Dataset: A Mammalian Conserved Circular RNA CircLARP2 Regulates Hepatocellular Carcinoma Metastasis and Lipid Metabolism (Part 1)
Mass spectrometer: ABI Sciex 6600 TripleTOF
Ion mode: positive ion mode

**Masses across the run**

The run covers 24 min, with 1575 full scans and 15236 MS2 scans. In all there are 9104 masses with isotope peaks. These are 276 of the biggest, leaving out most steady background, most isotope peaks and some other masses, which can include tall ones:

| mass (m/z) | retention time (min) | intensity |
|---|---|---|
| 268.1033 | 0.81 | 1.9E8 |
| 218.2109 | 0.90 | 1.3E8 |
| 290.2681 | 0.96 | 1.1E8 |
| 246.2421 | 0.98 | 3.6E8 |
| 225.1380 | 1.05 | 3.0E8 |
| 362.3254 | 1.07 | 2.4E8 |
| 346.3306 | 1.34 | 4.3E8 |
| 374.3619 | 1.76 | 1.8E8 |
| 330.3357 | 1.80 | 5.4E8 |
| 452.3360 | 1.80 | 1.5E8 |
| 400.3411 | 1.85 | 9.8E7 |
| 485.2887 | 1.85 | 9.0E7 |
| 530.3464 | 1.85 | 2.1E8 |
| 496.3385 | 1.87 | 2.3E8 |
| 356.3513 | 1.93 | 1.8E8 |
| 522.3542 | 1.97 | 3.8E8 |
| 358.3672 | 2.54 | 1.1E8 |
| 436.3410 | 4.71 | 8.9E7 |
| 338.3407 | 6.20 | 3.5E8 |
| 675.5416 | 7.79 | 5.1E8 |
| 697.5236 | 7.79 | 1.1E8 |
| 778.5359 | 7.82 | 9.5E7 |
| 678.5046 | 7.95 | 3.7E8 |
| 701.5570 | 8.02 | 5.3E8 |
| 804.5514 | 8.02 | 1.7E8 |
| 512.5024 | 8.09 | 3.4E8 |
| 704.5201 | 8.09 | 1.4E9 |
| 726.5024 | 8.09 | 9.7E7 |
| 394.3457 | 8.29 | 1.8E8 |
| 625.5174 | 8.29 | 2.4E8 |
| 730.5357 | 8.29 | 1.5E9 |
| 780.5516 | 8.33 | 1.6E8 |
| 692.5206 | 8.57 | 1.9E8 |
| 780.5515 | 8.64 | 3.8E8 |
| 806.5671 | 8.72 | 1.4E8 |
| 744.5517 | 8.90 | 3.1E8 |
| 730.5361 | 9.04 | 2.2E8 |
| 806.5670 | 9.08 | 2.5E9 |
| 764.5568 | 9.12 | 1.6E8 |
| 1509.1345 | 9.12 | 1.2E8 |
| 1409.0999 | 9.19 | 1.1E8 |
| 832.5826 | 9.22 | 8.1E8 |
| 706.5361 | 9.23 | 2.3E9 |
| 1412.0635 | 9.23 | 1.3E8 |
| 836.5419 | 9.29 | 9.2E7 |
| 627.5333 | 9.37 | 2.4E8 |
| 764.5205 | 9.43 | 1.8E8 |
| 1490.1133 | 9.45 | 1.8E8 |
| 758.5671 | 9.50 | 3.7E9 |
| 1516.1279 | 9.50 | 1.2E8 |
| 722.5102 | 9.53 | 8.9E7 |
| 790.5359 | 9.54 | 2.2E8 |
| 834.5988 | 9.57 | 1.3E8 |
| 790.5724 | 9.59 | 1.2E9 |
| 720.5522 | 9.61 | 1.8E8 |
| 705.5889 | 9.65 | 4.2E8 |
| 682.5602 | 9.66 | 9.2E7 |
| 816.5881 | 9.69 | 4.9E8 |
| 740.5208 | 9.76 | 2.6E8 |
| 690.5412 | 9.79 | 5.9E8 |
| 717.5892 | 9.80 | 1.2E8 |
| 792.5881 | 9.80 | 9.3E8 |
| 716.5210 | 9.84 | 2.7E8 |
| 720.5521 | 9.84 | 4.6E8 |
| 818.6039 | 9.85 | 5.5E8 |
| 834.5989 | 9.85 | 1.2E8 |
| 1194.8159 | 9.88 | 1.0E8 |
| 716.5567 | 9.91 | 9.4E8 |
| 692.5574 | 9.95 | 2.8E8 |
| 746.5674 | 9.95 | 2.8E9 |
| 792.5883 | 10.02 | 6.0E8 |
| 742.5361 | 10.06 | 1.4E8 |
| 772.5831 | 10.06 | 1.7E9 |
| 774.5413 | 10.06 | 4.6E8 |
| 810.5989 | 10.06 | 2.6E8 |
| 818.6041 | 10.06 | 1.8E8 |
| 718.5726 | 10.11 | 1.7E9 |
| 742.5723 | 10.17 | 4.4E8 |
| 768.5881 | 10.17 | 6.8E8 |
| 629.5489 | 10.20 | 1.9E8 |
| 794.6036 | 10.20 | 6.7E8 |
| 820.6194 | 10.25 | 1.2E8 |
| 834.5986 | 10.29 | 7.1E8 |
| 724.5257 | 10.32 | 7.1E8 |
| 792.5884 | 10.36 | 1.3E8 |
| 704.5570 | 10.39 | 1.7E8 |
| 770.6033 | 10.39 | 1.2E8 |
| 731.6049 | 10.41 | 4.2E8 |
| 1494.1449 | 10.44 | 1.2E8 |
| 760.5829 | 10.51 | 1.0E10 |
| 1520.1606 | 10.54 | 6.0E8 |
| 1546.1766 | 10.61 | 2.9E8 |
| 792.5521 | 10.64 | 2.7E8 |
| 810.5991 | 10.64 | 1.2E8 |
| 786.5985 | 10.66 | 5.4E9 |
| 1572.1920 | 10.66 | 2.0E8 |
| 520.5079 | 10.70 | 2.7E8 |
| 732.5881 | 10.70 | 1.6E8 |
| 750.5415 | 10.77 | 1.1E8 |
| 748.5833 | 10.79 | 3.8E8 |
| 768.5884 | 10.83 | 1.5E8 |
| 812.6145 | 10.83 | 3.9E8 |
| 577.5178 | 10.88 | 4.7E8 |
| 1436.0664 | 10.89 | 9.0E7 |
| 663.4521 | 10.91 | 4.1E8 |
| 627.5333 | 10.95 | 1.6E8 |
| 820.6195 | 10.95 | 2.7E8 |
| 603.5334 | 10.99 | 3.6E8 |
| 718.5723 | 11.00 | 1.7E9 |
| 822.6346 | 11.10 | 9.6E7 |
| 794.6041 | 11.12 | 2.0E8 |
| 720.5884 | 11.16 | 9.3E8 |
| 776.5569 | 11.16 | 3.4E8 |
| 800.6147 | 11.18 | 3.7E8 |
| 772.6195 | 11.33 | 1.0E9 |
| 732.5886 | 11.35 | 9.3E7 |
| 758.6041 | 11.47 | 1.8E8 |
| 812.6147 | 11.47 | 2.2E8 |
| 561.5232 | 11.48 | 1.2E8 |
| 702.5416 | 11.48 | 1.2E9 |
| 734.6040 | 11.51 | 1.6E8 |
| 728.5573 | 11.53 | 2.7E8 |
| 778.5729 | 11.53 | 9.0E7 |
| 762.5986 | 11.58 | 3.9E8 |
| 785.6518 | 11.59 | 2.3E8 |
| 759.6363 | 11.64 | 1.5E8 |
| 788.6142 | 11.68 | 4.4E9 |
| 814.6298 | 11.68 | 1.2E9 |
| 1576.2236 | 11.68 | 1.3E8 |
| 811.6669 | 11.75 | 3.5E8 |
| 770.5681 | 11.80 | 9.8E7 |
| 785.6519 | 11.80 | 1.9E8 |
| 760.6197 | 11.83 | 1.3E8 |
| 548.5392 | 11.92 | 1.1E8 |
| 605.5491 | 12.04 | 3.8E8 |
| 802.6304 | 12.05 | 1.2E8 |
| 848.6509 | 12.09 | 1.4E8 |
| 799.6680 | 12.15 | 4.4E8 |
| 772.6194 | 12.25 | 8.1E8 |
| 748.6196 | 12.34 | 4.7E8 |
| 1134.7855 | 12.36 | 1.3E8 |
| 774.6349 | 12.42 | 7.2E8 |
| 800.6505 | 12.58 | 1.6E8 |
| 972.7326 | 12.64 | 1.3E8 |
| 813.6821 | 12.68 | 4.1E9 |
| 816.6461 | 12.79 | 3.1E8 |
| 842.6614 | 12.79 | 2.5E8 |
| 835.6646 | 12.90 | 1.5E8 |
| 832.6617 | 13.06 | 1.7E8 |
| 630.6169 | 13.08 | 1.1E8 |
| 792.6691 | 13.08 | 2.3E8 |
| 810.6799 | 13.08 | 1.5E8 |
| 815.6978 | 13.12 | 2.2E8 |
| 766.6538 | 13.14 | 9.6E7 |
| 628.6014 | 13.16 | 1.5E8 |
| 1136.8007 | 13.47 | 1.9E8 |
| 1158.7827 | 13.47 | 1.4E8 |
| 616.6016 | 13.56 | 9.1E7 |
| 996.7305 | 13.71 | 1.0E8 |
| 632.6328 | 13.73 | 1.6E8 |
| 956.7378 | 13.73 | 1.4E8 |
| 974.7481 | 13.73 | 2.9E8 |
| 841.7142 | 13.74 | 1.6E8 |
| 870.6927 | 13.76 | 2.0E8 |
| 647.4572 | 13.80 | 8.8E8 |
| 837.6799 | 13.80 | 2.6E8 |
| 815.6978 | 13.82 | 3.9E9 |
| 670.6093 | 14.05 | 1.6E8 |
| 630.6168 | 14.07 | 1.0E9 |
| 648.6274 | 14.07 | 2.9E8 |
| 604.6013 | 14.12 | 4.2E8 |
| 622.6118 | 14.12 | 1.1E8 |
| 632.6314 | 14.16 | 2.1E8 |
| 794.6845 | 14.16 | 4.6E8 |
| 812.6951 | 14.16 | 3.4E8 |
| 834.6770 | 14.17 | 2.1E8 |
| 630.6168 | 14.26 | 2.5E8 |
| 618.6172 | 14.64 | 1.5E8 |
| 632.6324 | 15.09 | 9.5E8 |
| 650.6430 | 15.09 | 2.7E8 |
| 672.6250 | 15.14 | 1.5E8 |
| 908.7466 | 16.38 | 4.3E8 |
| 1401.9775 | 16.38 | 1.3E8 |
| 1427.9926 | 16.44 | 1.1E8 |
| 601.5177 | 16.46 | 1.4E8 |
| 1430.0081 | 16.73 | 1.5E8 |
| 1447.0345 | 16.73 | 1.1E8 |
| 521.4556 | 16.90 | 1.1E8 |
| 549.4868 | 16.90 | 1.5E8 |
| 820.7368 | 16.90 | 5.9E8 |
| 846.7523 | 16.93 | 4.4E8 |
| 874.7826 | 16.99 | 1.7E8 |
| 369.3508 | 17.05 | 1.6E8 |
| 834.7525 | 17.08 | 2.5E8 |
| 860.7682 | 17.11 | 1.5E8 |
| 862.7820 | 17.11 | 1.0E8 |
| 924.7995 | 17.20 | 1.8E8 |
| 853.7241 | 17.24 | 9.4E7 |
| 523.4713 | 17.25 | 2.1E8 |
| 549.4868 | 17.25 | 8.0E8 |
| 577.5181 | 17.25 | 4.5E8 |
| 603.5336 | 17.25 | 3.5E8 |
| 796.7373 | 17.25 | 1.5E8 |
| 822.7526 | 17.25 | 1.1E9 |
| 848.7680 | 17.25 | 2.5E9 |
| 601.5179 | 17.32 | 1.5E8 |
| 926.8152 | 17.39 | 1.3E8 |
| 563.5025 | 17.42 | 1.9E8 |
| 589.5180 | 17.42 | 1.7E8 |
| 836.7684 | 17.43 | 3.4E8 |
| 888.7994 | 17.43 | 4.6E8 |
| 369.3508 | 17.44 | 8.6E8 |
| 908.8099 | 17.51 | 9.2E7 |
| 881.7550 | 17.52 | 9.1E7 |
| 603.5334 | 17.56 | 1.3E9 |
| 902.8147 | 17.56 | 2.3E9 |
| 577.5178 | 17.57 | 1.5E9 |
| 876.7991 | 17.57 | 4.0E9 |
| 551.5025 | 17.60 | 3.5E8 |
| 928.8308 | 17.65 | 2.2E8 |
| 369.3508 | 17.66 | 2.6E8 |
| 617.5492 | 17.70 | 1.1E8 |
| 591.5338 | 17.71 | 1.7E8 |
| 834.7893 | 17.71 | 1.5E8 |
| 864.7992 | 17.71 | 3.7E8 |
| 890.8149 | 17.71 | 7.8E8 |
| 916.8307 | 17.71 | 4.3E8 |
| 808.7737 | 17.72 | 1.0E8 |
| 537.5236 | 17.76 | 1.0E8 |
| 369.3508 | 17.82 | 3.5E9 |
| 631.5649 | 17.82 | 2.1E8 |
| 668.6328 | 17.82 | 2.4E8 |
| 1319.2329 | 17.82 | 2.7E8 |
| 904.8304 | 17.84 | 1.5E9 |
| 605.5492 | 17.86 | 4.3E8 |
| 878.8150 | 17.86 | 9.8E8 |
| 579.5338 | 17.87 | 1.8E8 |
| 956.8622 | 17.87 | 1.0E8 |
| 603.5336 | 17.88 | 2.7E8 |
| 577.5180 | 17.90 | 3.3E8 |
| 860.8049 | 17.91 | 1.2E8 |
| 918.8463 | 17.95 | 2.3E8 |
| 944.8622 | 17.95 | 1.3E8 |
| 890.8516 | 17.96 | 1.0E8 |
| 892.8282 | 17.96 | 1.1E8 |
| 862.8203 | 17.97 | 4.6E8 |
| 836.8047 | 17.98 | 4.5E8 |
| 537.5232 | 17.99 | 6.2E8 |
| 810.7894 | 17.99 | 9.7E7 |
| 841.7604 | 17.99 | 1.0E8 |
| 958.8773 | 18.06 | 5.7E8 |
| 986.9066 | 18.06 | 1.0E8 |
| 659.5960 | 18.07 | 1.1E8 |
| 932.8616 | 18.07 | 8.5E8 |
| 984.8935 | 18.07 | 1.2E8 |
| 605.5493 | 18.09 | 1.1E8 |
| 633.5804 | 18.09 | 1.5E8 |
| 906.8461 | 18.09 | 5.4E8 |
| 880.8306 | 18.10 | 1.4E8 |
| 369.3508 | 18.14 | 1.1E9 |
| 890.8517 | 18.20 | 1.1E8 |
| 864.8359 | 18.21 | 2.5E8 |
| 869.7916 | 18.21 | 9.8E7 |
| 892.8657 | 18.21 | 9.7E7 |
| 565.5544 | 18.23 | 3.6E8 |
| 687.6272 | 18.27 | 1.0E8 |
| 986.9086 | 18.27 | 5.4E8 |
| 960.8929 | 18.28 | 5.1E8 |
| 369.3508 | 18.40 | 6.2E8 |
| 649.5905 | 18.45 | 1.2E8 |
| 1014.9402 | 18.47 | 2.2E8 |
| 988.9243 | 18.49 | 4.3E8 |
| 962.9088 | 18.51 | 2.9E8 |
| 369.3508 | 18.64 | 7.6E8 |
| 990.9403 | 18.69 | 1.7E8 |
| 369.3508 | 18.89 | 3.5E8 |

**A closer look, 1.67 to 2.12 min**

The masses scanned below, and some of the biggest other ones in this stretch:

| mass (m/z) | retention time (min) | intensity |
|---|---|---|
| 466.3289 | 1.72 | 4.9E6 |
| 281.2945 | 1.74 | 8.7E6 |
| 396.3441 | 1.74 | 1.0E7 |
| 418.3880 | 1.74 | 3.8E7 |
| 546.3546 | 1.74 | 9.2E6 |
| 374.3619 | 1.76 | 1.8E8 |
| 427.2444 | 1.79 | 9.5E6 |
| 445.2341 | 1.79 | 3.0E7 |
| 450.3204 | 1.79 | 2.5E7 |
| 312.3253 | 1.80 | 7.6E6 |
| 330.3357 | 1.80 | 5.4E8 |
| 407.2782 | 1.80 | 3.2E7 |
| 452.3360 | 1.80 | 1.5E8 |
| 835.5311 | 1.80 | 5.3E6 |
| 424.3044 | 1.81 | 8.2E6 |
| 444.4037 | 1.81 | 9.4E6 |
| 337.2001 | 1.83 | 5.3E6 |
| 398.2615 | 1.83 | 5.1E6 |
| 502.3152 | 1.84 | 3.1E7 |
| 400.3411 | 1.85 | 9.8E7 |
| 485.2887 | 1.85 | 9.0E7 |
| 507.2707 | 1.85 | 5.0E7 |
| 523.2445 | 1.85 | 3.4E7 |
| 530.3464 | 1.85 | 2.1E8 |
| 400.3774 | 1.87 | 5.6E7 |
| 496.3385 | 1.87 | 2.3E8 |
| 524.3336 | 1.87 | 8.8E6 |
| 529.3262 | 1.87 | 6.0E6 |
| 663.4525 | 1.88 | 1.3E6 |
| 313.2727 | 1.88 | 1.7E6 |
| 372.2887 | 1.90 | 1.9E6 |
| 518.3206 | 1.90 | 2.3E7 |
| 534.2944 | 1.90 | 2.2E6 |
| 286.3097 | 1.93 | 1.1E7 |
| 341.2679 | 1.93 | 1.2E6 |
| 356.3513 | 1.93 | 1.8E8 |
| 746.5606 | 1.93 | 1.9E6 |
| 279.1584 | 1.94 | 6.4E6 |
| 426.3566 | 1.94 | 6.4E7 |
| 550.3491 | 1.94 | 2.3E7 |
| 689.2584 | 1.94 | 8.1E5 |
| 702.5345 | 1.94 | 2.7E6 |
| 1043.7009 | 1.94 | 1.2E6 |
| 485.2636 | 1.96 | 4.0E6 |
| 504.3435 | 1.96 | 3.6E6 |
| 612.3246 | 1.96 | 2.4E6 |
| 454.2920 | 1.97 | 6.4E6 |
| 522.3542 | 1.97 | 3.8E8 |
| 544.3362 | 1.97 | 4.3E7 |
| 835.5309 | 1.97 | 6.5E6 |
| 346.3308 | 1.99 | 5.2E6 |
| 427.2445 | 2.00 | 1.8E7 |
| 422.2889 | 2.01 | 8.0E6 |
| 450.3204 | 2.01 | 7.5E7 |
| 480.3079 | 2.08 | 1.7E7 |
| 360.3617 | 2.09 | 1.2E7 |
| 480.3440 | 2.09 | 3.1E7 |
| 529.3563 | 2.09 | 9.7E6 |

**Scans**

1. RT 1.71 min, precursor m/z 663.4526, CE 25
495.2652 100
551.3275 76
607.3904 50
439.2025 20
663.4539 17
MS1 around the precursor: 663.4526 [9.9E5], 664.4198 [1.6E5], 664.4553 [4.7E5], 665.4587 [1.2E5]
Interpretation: Putatively Tris(2,4-di-tert-butylphenyl)phosphate (C42H63O4P, [M+H]+): CC(C)(C)c1ccc(OP(=O)(Oc2ccc(C(C)(C)C)cc2C(C)(C)C)Oc2ccc(C(C)(C)C)cc2C(C)(C)C)c(C(C)(C)C)c1. (Organic acids and derivatives / Organic phosphoric acids and derivatives).
Peak assignments: 439.2025 C26H32O4P+; 495.2652 C30H40O4P+; 551.3275 C34H48O4P+; 607.3904 C38H56O4P+ loss of C4H8; 663.4539 precursor

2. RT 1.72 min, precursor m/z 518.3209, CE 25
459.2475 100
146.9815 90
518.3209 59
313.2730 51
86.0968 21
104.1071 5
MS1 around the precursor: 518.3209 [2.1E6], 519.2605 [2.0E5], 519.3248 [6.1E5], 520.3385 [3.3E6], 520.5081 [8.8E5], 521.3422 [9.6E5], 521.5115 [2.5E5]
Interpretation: Tentatively the lipid LPC 16:0 (C24H50NO7P, [M+Na]+). Confidence 0.64.
Peak assignments: 86.0968 C5H12N+; 104.1071 C5H14NO+; 146.9815 C2H5NaO4P+; 313.2730 C19H37O3+; 459.2475 C21H41NaO7P+ loss of C3H9N; 518.3209 precursor

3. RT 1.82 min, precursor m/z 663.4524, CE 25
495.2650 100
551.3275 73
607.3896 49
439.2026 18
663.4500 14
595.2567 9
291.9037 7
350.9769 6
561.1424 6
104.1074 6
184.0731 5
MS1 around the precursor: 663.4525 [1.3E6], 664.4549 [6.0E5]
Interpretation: Neutral formula C42H63O4P ([M+H]+); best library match Tris(2,4-di-tert-butylphenyl)phosphate, SMILES CC(C)(C)c1ccc(OP(=O)(Oc2ccc(C(C)(C)C)cc2C(C)(C)C)Oc2ccc(C(C)(C)C)cc2C(C)(C)C)c(C(C)(C)C)c1. Compound class: Organic acids and derivatives / Organic phosphoric acids and derivatives.
Peak assignments: 439.2026 C26H32O4P+; 495.2650 C30H40O4P+; 551.3275 C34H48O4P+; 607.3896 C38H56O4P+ loss of C4H8; 663.4500 precursor

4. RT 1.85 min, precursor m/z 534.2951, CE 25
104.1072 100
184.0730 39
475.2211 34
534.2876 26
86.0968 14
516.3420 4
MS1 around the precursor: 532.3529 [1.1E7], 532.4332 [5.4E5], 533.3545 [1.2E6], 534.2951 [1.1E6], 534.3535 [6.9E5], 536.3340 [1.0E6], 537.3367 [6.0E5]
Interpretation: Appears at about the same time as scan 2, and together they fit one molecule, C24H50NO7P, as [M+Na]+ there and [M+K]+ here. Likely the lipid LPC 16:0 (C24H50NO7P, [M+K]+). A better scan would help confirm this. Confidence 0.78.
Peak assignments: 86.0968 C5H12N+; 104.1072 C5H14NO+; 475.2211 C21H41KO7P+ loss of C3H9N

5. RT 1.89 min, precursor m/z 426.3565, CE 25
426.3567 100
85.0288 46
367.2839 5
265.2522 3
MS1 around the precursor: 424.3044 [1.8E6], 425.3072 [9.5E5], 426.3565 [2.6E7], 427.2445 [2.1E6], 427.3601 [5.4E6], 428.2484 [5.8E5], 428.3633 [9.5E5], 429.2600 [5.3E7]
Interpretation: [M+H]+ of CAR 18:1, C25H47NO4; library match, given at the level the spectrum supports. Belongs to acylcarnitine.
Peak assignments: 85.0288 C4H5O2+; 265.2522 C18H33O+; 367.2839 C22H39O4+ loss of C3H9N; 426.3567 precursor

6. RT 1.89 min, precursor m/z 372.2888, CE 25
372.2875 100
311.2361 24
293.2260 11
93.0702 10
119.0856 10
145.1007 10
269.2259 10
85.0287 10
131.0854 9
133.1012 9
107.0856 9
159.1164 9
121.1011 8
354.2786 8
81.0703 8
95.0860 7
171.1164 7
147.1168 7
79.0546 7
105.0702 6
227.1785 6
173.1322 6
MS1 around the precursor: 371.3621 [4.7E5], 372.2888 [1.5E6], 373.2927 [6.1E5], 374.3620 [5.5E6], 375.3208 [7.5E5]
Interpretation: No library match. No confident formula. Losses from the precursor: H2O to 354.2786. Small ions: 173.1322 C13H17+, 147.1168 C11H15+, 133.1012 C10H13+, 131.0854 C10H11+, 121.1011 C9H13+, 119.0856 C9H11+, 107.0856 C8H11+, 105.0702 C8H9+, 95.0860 C7H11+, 93.0702 C7H9+, 85.0287 C4H5O2+, 81.0703 C6H9+, 79.0546 C6H7+.

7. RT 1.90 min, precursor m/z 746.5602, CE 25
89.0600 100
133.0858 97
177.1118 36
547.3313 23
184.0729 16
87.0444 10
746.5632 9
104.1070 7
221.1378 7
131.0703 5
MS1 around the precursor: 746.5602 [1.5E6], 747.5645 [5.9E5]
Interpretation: Ion formula probably C37H80NO13+. Confidence 0.66. Class: Organooxygen compounds.
Peak assignments: 87.0444 C4H7O2+; 89.0600 C4H9O2+; 131.0703 C6H11O3+; 133.0858 C6H13O3+; 177.1118 C8H17O4+; 221.1378 C10H21O5+; 547.3313 C24H51O13+; 746.5632 precursor
Structure candidates for C37H76O13 [M+NH4]+, most likely first: CCCCCCCCCCCCCOCCOCCOCCOCCOCCOCCOCCOCCOCCOCCOCCOCCO (16%); CCCCCCCCCCCC(C)OCCOCCOCCOCCOCCOCCOCCOCCOCCOCCOCCOCCO (in silico) (6%); other (78%)

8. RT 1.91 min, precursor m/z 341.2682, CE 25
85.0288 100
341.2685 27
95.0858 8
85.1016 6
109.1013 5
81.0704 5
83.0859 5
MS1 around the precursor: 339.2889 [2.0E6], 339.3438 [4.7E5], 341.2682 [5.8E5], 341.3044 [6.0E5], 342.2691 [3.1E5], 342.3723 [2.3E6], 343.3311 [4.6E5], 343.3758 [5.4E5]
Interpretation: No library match. No confident formula. Small ions: 109.1013 C8H13+, 95.0858 C7H11+, 85.1016 C6H13+, 85.0288 C4H5O2+. The spectrum may be mixed.

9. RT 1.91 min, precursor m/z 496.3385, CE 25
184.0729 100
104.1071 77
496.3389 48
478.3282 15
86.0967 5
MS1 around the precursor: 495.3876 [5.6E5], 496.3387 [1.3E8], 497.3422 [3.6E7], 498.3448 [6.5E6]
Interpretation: Appears at about the same time as scan 4, and together they fit one molecule, C24H50NO7P, as [M+K]+ there and [M+H]+ here. [M+H]+ of LPC 16:0, C24H50NO7P (rule-based lipid annotation). Branching and the place of the chain on the backbone are not determined.
Peak assignments: 86.0967 C5H12N+; 104.1071 C5H14NO+; 184.0729 C5H15NO4P+; 478.3282 C24H49NO6P+ loss of H2O; 496.3389 precursor

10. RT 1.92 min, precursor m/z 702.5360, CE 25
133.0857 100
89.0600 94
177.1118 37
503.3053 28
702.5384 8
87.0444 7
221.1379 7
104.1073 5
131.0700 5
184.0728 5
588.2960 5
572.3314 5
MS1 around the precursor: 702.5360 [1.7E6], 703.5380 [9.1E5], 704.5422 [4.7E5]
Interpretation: Likely formula C35H72O12 ([M+NH4]+, ion C35H76NO12+). Confidence 0.84. Class: Organooxygen compounds.
Peak assignments: 87.0444 C4H7O2+; 89.0600 C4H9O2+; 131.0700 C6H11O3+; 133.0857 C6H13O3+; 177.1118 C8H17O4+; 221.1379 C10H21O5+; 503.3053 C22H47O12+; 702.5384 precursor
Structure candidates for C35H72O12 [M+NH4]+, most likely first: CCCCCCCCCCCCCOCCOCCOCCOCCOCCOCCOCCOCCOCCOCCOCCO (46%); CC(C)CCCCCCCCCCOCCOCCOCCOCCOCCOCCOCCOCCOCCOCCOCCO (4%); other (50%)

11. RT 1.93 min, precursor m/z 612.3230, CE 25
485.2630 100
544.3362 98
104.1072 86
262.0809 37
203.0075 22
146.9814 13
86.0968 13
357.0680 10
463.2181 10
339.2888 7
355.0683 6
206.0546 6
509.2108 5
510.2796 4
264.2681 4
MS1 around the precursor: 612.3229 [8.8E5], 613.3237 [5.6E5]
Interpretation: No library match. No confident formula. Small ions: 104.1072 C5H14NO+, 86.0968 C5H12N+. Possible markers: 104.1072 (choline).

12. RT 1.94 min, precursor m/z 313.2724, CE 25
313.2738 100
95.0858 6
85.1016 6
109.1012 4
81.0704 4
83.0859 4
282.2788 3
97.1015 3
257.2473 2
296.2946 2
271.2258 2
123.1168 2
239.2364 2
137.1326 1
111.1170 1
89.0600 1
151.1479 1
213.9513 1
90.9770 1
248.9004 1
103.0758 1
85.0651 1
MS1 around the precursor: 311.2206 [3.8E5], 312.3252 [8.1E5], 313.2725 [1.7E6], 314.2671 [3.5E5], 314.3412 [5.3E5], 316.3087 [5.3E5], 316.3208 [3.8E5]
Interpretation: Composition C19H37O3+; not identified further. Confidence 1.00. Class: Glycerolipids. May be an in-source fragment.
Peak assignments: 81.0704 C6H9+; 83.0859 C6H11+; 85.0651 C5H9O+; 85.1016 C6H13+; 95.0858 C7H11+; 97.1015 C7H13+; 103.0758 C5H11O2+; 109.1012 C8H13+; 111.1170 C8H15+; 123.1168 C9H15+; 137.1326 C10H17+; 151.1479 C11H19+; 239.2364 C16H31O+ loss of C3H6O2; 257.2473 C16H33O2+ loss of C3H4O; 313.2738 precursor

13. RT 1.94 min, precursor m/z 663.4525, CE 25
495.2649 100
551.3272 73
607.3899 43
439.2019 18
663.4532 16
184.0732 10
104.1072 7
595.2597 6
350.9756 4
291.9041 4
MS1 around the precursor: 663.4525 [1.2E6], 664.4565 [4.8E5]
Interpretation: Putatively Tris(2,4-di-tert-butylphenyl)phosphate (C42H63O4P, [M+H]+): CC(C)(C)c1ccc(OP(=O)(Oc2ccc(C(C)(C)C)cc2C(C)(C)C)Oc2ccc(C(C)(C)C)cc2C(C)(C)C)c(C(C)(C)C)c1. Belongs to Organic acids and derivatives > Organic phosphoric acids and derivatives.
Peak assignments: 495.2649 C30H40O4P+; 551.3272 C34H48O4P+; 607.3899 C38H56O4P+ loss of C4H8; 663.4532 precursor

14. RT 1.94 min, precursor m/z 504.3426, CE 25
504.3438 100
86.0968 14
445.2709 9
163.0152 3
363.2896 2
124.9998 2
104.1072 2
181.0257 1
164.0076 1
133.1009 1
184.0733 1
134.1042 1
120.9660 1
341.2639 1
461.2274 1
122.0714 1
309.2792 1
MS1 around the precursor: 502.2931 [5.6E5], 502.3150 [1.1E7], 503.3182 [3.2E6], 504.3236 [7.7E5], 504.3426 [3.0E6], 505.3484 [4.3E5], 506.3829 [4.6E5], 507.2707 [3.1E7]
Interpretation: Likely the lipid LPC 18:1 (C26H52NO7P, [M+H-H2O]+). Confidence 0.75.
Peak assignments: 86.0968 C5H12N+; 104.1072 C5H14NO+; 124.9998 C2H6O4P+; 133.1009 C10H13+; 163.0152 C5H8O4P+; 181.0257 C5H10O5P+; 184.0733 C5H15NO4P+; 309.2792 C20H37O2+; 363.2896 C23H39O3+; 445.2709 C23H42O6P+ loss of C3H9N; 504.3438 precursor

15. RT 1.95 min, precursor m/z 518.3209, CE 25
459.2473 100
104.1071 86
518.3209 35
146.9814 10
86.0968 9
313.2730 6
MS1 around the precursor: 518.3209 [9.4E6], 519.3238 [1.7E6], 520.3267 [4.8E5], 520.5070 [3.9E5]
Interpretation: Elutes with scan 4, and together they fit one molecule, C24H50NO7P, as [M+K]+ there and [M+Na]+ here. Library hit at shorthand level: LPC 16:0 | C24H50NO7P | [M+Na]+. Compound class: lysophosphatidylcholine.
Peak assignments: 86.0968 C5H12N+; 104.1071 C5H14NO+; 146.9814 C2H5NaO4P+; 313.2730 C19H37O3+; 459.2473 C21H41NaO7P+ loss of C3H9N; 518.3209 precursor

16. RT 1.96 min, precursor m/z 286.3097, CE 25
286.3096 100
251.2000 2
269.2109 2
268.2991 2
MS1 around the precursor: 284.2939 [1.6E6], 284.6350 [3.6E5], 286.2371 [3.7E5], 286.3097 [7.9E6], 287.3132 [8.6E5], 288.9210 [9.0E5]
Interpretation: Composition C18H40NO+; not identified further. A better scan would help confirm this.

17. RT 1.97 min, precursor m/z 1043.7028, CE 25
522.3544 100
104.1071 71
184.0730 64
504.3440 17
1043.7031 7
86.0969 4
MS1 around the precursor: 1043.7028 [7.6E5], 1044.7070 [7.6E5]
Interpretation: Comes out with scan 14, and together they fit one molecule, C26H52NO7P, as [M+H-H2O]+ there and [2M+H]+ here. The ion is then C52H105N2O14P2+.
Peak assignments: 86.0969 C5H12N+; 104.1071 C5H14NO+; 184.0730 C5H15NO4P+; 504.3440 C26H51NO6P+; 1043.7031 precursor

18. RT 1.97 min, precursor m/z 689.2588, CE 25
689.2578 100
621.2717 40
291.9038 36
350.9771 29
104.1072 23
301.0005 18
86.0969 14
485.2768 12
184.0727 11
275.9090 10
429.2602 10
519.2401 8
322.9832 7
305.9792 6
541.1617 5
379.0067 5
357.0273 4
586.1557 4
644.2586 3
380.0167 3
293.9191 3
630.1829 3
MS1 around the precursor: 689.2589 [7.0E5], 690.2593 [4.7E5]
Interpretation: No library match. No confident formula. Small ions: 104.1072 C5H14NO+, 86.0969 C5H12N+. Possible markers: 104.1072 (choline).

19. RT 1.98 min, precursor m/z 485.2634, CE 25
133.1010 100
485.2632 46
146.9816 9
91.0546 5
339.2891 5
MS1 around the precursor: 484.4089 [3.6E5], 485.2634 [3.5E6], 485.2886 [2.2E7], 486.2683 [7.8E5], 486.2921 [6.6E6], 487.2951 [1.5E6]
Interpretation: Ion formula probably C23H43NaO7P+. This ion alone may not settle the call. Confidence 0.83. The spectrum may be mixed.
Peak assignments: 91.0546 C7H7+; 133.1010 C10H13+; 146.9816 C2H5NaO4P+; 339.2891 C21H39O3+; 485.2632 precursor

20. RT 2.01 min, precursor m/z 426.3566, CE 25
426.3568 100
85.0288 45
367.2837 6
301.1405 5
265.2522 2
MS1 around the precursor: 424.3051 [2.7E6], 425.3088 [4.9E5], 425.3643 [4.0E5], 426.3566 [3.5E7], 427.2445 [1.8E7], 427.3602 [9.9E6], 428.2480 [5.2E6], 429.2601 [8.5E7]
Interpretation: Lipid CAR 18:1 (C25H47NO4, [M+H]+), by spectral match. The chain is known only by its carbons and double bonds. Compound class: acylcarnitine.
Peak assignments: 85.0288 C4H5O2+; 265.2522 C18H33O+; 367.2837 C22H39O4+ loss of C3H9N; 426.3568 precursor

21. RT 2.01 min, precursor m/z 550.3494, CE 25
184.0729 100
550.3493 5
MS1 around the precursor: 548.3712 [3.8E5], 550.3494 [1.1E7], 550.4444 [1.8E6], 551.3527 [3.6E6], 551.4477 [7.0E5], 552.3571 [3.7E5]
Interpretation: Composition C27H53NO8P+; not identified further. Confidence 0.99. Class: Glycerophospholipids.
Peak assignments: 184.0729 C5H15NO4P+; 550.3493 precursor

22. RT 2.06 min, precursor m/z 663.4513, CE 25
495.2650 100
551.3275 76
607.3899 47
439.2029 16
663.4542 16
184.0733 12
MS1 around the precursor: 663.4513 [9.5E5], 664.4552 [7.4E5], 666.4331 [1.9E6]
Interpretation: [M+H]+, C42H63O4P, CC(C)(C)c1ccc(OP(=O)(Oc2ccc(C(C)(C)C)cc2C(C)(C)C)Oc2ccc(C(C)(C)C)cc2C(C)(C)C)c(C(C)(C)C)c1, Tris(2,4-di-tert-butylphenyl)phosphate [level 2]. Compound class: Organic acids and derivatives / Organic phosphoric acids and derivatives.
Peak assignments: 439.2029 C26H32O4P+; 495.2650 C30H40O4P+; 551.3275 C34H48O4P+; 607.3899 C38H56O4P+ loss of C4H8; 663.4542 precursor

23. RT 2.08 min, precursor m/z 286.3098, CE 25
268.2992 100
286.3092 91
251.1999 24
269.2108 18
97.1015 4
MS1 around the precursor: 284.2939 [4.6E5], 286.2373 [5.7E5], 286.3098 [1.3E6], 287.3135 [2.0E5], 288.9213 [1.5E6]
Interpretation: Likely formula C18H39NO ([M+H]+, ion C18H40NO+). Confidence 0.97.
Peak assignments: 97.1015 C7H13+; 268.2992 C18H38N+ loss of H2O; 286.3092 precursor

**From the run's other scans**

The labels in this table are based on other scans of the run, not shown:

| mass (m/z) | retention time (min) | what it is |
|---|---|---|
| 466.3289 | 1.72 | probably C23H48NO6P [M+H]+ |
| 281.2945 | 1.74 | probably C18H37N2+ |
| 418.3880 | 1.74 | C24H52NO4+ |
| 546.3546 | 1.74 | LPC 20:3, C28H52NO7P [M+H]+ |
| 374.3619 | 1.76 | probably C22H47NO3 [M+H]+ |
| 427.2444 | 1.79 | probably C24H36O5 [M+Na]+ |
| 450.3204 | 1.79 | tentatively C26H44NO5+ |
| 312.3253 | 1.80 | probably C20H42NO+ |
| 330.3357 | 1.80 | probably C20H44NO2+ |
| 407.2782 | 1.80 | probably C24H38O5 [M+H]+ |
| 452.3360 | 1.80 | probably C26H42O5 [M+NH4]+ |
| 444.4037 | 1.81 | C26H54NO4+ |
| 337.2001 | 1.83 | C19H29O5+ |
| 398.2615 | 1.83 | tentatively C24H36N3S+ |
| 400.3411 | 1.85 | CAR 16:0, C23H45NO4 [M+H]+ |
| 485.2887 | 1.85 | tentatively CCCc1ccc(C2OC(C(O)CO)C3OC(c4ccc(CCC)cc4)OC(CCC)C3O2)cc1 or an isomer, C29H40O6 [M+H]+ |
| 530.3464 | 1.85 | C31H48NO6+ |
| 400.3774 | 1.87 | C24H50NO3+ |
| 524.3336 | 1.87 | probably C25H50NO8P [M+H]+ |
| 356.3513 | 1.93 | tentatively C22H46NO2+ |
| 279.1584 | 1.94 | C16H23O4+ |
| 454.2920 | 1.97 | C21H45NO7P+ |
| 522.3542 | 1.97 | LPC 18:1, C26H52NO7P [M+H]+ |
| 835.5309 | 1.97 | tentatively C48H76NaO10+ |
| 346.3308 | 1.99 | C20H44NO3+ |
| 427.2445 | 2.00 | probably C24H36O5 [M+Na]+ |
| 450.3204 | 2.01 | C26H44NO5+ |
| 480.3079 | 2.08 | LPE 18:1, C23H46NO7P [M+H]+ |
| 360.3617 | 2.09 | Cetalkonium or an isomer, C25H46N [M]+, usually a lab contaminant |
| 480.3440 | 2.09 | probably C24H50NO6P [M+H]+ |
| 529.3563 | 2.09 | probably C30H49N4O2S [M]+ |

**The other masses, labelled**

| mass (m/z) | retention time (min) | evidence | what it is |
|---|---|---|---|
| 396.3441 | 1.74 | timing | probably [M+Na]+ of the molecule that gives 374.3619 (C22H47NO3) |
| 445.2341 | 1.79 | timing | probably [M+K]+ of the molecule that gives 407.2782 (C24H38O5) |
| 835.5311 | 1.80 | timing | probably [2M+Na]+ of the molecule that gives 407.2782 (C24H38O5) |
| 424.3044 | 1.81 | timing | probably [M+NH4]+ of the molecule that gives 407.2782 (C24H38O5) |
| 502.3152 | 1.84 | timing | probably [M+NH4]+ of the molecule that gives 485.2887 (C29H40O6) |
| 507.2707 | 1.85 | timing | probably [M+Na]+ of the molecule that gives 485.2887 (C29H40O6) |
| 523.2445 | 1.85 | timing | probably [M+K]+ of the molecule that gives 485.2887 (C29H40O6) |
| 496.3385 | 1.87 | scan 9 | LPC 16:0, C24H50NO7P [M+H]+ |
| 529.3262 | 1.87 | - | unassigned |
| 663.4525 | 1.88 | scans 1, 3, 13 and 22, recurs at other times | putatively Tris(2,4-di-tert-butylphenyl)phosphate, C42H63O4P [M+H]+, usually a lab contaminant (perhaps background, or a peak's tail) |
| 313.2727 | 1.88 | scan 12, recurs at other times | C19H37O3+ (perhaps background, or a peak's tail) |
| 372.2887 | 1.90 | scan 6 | unassigned |
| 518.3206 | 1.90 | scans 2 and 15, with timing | probably [M+Na]+ of the molecule that gives 496.3385 (LPC 16:0) |
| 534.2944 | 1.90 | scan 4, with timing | probably [M+K]+ of the molecule that gives 496.3385 (LPC 16:0) |
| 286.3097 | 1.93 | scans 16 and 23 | probably C18H39NO [M+H]+ |
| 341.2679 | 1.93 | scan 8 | unassigned |
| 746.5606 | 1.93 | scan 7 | tentatively C37H80NO13+ |
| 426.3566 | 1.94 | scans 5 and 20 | putatively CAR 18:1, C25H47NO4 [M+H]+ |
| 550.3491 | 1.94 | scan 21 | C27H53NO8P+ |
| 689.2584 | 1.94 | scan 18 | unassigned |
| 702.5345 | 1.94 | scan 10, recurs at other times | probably C35H72O12 [M+NH4]+ (perhaps background, or a peak's tail) |
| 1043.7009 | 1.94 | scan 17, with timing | probably [2M+H]+ of the molecule that gives 522.3542 (LPC 18:1) |
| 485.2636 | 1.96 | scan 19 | tentatively C23H43NaO7P+ (the spectrum may be mixed) |
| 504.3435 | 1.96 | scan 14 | likely LPC 18:1, C26H52NO7P [M+H-H2O]+ |
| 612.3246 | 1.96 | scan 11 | unassigned |
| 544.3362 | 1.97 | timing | probably [M+Na]+ of the molecule that gives 522.3542 (LPC 18:1) |
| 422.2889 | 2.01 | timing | probably [M+NH4]+ of the molecule that gives 427.2445 (C24H36O5) |

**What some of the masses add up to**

- At 1.76 min, 2 masses probably come from one molecule, C22H47NO3: 374.3619 [M+H]+ and 396.3441 [M+Na]+.
- At 1.80 min, 4 masses probably come from one molecule, C24H38O5: 407.2782 [M+H]+, 424.3044 [M+NH4]+, 445.2341 [M+K]+ and 835.5311 [2M+Na]+.
- At 1.85 min, 4 masses probably come from one molecule, tentatively CCCc1ccc(C2OC(C(O)CO)C3OC(c4ccc(CCC)cc4)OC(CCC)C3O2)cc1 or an isomer (C29H40O6): 485.2887 [M+H]+, 507.2707 [M+Na]+, 502.3152 [M+NH4]+ and 523.2445 [M+K]+.
- At 1.87 min, 3 masses probably come from one molecule, LPC 16:0 (C24H50NO7P): 496.3385 [M+H]+, 518.3206 [M+Na]+ and 534.2944 [M+K]+.
- At 1.97 min, 3 masses probably come from one molecule, LPC 18:1 (C26H52NO7P): 522.3542 [M+H]+, 544.3362 [M+Na]+ and 1043.7009 [2M+H]+.
- At 2.00 min, 2 masses probably come from one molecule, C24H36O5: 427.2445 [M+Na]+ and 422.2889 [M+NH4]+.